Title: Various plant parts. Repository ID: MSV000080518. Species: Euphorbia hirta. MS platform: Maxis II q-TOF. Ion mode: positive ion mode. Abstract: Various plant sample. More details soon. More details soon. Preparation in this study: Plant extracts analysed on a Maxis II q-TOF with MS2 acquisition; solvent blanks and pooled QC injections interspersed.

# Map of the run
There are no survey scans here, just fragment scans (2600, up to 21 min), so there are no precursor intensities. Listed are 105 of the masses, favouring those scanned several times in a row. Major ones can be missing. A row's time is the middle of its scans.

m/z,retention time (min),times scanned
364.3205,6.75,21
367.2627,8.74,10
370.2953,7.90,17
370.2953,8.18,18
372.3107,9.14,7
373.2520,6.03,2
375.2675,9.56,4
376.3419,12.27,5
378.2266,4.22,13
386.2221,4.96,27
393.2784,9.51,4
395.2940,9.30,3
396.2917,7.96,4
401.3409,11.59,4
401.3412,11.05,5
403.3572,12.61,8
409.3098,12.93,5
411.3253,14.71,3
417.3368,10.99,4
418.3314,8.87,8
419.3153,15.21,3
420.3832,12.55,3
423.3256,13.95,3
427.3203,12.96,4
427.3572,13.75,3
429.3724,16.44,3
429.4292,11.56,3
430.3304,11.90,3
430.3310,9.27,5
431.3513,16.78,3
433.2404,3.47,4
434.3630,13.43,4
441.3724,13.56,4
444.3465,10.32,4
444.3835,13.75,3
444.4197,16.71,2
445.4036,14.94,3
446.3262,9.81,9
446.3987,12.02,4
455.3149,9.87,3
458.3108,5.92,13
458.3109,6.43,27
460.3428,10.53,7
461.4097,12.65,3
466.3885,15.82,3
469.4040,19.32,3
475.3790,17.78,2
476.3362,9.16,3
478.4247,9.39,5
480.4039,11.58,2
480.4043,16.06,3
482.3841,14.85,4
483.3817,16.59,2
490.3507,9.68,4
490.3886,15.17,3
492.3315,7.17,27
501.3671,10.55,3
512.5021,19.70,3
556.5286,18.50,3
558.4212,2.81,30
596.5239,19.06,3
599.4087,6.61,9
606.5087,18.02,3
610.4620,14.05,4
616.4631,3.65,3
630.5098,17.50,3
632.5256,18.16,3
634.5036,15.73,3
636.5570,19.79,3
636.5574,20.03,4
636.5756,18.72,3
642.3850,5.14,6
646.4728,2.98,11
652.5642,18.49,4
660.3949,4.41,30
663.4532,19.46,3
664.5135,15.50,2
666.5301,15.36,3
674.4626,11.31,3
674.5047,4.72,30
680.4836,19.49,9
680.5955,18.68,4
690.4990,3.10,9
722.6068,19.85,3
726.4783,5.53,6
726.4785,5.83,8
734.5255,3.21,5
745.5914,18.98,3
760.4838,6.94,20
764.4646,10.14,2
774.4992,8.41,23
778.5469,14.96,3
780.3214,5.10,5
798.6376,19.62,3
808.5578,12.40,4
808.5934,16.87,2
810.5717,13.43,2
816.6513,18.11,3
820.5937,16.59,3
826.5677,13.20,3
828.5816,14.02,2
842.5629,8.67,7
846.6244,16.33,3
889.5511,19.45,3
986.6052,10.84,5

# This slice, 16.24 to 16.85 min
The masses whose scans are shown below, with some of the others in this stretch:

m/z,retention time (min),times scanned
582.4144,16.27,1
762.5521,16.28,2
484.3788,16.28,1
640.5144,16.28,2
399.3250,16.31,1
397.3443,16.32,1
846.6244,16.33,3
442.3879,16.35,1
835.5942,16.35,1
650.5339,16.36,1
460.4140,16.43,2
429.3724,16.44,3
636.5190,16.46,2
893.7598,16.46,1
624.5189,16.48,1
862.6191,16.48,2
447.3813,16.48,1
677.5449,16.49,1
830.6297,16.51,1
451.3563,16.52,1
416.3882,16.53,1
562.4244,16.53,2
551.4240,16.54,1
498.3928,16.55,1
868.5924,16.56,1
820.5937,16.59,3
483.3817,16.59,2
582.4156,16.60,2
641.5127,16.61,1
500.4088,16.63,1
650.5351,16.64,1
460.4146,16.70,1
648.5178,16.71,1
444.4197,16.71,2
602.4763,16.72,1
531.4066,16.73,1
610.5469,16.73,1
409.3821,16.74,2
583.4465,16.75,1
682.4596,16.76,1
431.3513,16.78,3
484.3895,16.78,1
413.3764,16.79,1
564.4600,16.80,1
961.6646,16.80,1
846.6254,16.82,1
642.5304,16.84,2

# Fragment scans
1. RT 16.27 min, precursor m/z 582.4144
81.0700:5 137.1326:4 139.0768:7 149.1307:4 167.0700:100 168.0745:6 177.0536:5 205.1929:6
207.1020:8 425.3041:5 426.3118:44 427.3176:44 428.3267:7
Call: Ion formula probably C36H56NO5+. Estimated probability 0.65.
Peak formulas, by exact mass:
- 426.3118 = C28H42O3+•
- 425.3041 = C28H41O3+
- 207.1020 = C12H15O3+
- 177.0536 = C10H9O3+
- 167.0700 = C9H11O3+
- 137.1326 = C10H17+
- 81.0700 = C6H9+

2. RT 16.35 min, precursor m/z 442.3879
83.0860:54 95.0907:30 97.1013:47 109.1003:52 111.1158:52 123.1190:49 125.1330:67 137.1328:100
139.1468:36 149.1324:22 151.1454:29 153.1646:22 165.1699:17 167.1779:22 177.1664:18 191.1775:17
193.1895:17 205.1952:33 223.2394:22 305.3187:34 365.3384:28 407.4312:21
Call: Ion C26H52NO4+, likely [M+NH4]+ of C26H48O4; structure open. Estimated probability 0.93.
Peak formulas, by exact mass:
- 305.3187 = C22H41+
- 205.1952 = C15H25+
- 137.1328 = C10H17+
- 125.1330 = C9H17+
- 111.1158 = C8H15+
- 109.1003 = C8H13+
- 97.1013 = C7H13+
- 83.0860 = C6H11+

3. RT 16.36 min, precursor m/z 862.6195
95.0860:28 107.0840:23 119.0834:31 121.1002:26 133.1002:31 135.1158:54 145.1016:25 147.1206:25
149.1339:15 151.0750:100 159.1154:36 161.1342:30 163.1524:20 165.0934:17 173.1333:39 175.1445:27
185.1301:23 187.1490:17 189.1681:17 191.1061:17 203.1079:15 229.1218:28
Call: Unassigned.

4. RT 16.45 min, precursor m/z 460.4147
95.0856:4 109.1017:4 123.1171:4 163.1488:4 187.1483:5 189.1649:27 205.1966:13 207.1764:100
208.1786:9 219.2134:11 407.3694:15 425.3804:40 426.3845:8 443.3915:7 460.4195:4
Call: Composition C30H54NO2+; not identified further. This scan alone may not settle the call.

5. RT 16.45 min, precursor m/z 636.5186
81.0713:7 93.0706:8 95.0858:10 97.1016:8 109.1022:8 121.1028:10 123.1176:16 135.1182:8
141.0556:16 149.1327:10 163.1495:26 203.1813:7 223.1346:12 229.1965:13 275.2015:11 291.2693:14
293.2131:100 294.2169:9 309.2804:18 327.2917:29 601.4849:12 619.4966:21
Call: Composition C38H70NO6+; not identified further. Estimated probability 0.98.
Peak formulas, by exact mass:
- 327.2917 = C23H37N+•
- 293.2131 = C21H27N+•
- 223.1346 = C16H17N+•
- 97.1016 = C7H13+
- 95.0858 = C7H11+
- 93.0706 = C7H9+

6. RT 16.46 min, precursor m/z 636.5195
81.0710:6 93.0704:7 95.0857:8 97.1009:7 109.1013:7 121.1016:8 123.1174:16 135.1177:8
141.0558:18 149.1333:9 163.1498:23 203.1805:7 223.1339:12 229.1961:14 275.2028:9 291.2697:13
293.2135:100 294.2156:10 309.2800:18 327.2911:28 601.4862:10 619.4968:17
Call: Composition C38H70NO6+; not identified further. Estimated probability 0.98.
Peak formulas, by exact mass:
- 327.2911 = C23H37N+•
- 293.2135 = C21H27N+•
- 109.1013 = C8H13+
- 97.1009 = C7H13+
- 95.0857 = C7H11+
- 93.0704 = C7H9+

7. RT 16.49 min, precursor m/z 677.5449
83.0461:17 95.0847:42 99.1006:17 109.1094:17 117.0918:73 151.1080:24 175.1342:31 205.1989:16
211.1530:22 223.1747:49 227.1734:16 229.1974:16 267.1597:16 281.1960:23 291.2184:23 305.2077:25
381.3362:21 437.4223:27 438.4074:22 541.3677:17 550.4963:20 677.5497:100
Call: Low-mass fragments fit 95.0847 C7H11+.

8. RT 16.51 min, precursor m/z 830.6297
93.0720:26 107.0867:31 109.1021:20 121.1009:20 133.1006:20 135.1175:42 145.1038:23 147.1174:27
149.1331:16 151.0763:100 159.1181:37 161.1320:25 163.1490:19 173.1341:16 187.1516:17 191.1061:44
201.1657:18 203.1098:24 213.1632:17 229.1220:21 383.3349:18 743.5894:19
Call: Unassigned.

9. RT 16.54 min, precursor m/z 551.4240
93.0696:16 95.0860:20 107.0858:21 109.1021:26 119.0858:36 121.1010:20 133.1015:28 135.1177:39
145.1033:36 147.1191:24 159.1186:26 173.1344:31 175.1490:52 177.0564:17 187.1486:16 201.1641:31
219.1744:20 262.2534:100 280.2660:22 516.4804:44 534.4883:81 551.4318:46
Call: Ion formula probably C40H55O+.

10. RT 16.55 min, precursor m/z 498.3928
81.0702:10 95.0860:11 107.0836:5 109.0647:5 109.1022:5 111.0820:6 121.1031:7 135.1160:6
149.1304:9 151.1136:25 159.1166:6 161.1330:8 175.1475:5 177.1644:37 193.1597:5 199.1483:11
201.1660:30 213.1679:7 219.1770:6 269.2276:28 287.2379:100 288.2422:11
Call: Ion formula probably C32H52NO3+.

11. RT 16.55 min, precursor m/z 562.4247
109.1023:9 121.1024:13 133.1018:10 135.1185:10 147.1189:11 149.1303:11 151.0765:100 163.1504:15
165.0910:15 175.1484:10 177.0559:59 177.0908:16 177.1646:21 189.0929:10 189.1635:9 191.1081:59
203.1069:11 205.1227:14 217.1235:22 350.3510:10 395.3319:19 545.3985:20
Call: Ion formula probably C37H56NO3+. This ion alone may not settle the call.

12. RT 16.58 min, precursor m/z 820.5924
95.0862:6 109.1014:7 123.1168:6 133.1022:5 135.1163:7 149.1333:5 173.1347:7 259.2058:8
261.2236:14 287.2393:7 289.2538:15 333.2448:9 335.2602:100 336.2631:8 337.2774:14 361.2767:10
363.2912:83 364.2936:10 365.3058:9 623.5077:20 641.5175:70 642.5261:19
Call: Low-mass fragments fit 109.1014 C8H13+.

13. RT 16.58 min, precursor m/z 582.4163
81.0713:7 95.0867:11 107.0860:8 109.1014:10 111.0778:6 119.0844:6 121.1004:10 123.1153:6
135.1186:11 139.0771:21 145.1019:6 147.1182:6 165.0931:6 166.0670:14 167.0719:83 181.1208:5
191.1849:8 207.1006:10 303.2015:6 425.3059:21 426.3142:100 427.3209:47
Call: Ion formula probably C36H56NO5+.

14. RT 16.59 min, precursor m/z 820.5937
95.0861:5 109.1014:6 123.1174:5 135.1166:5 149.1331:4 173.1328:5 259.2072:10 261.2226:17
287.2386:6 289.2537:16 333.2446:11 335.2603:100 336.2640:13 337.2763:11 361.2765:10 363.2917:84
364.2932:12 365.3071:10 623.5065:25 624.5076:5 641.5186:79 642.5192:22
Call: Low-mass fragments fit 109.1014 C8H13+.

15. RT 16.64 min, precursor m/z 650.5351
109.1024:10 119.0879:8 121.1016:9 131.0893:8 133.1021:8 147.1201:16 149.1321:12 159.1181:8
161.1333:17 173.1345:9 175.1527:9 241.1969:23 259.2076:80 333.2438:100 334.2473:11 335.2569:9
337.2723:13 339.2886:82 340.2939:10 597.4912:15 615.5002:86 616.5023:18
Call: Ion formula probably C39H72NO6+. This ion alone may not settle the call.

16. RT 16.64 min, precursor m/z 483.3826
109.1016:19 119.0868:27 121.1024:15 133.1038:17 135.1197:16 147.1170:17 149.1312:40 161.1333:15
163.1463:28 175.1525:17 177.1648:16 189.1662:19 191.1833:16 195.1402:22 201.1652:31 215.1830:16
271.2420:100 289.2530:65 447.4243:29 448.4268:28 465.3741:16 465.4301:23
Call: Ion formula probably C32H51O3+. This ion alone may not settle the call.

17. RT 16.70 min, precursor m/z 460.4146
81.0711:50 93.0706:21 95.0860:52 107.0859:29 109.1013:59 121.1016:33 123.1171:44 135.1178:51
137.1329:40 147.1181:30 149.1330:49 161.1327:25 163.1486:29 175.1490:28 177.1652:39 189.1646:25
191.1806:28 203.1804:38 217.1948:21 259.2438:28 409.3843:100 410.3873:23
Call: Ion C30H54NO2+, likely [M+NH4]+ of C30H50O2; structure open. This scan alone may not settle the call. Estimated probability 0.90.
Peak formulas, by exact mass:
- 217.1948 = C16H25+
- 163.1486 = C12H19+
- 137.1329 = C10H17+
- 109.1013 = C8H13+
- 107.0859 = C8H11+
- 95.0860 = C7H11+
- 93.0706 = C7H9+

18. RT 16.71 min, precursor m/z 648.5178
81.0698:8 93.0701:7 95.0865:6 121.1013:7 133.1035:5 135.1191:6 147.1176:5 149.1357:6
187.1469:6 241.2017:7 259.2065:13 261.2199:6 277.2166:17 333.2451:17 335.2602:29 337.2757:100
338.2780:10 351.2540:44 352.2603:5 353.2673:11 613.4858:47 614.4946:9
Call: Ion formula probably C39H70NO6+. This scan alone may not settle the call. Estimated probability 0.89.
Peak formulas, by exact mass:
- 353.2673 = C21H37O4+
- 351.2540 = C24H33NO+•
- 337.2757 = C24H35N+•
- 335.2602 = C24H33N+•
- 333.2451 = C24H31N+•
- 277.2166 = C18H29O2+
- 261.2199 = C18H29O+
- 187.1469 = C14H19+
- 93.0701 = C7H9+
- 81.0698 = C6H9+

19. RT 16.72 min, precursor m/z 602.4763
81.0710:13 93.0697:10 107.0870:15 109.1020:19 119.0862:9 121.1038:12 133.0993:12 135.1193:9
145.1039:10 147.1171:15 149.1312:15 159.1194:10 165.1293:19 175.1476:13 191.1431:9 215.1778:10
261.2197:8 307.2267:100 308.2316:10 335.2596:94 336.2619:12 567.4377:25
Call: The fragments point to diacylglycerol: DG 16:3_18:3, C37H60O5, [M+NH4]+.
Peak formulas, by exact mass:
- 567.4377 = C37H59O4+
- 307.2267 = C19H31O3+
- 261.2197 = C18H29O+
- 191.1431 = C13H19O+
- 175.1476 = C13H19+
- 147.1171 = C11H15+
- 119.0862 = C9H11+
- 93.0697 = C7H9+

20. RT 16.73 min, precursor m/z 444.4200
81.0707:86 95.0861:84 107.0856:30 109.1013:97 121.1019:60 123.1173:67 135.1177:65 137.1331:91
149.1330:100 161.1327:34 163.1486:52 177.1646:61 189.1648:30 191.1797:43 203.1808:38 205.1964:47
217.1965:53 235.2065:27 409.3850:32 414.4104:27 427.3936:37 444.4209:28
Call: Ion C30H54NO+, likely [M+NH4]+ of C30H50O; structure open. This scan alone may not settle the call. Estimated probability 0.72.
Peak formulas, by exact mass:
- 444.4209 = C30H54NO+ (precursor)
- 427.3936 = C30H51O+
- 191.1797 = C14H23+
- 163.1486 = C12H19+
- 137.1331 = C10H17+
- 109.1013 = C8H13+
- 107.0856 = C8H11+
- 95.0861 = C7H11+

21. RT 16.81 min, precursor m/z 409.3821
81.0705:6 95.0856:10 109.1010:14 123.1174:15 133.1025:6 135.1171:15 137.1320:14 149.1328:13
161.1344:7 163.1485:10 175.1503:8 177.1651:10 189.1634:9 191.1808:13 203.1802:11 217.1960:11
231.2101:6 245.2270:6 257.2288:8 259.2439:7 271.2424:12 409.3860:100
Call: Low-mass fragments fit 137.1320 C10H17+, 109.1010 C8H13+, 95.0856 C7H11+.

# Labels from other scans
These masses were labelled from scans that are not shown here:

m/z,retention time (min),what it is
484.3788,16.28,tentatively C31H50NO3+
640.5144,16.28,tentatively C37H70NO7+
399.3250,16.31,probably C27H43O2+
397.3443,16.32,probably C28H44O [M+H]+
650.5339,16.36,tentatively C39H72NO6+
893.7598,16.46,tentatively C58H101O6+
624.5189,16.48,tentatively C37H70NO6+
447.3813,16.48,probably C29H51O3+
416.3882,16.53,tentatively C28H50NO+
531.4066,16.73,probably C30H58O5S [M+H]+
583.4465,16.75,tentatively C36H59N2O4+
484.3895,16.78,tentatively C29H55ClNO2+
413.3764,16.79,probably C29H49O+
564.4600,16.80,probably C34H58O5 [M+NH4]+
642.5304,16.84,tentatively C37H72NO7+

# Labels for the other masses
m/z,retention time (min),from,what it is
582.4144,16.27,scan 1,tentatively C36H56NO5+
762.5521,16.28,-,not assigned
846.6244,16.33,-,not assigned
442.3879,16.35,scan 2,probably C26H48O4 [M+NH4]+
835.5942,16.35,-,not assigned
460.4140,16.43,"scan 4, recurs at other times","probably C30H54NO2+ (perhaps background, or a peak's tail)"
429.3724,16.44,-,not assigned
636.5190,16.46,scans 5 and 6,C38H70NO6+
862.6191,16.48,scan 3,not assigned
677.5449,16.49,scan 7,not assigned
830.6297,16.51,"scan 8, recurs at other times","not assigned (perhaps background, or a peak's tail)"
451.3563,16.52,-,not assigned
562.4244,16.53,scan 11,tentatively C37H56NO3+
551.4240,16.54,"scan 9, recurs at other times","tentatively C40H55O+ (perhaps background, or a peak's tail)"
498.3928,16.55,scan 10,tentatively C32H52NO3+
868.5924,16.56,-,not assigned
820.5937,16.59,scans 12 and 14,not assigned
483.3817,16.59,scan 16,tentatively C32H51O3+
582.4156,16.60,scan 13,tentatively C36H56NO5+
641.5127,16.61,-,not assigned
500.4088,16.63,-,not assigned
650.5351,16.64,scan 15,tentatively C39H72NO6+
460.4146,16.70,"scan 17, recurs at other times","probably C30H50O2 [M+NH4]+ (perhaps background, or a peak's tail)"
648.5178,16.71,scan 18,tentatively C39H70NO6+
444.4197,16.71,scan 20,probably C30H50O [M+NH4]+
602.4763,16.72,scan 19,"DG 16:3_18:3, C37H60O5 [M+NH4]+"
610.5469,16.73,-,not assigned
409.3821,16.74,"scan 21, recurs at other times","not assigned (perhaps background, or a peak's tail)"
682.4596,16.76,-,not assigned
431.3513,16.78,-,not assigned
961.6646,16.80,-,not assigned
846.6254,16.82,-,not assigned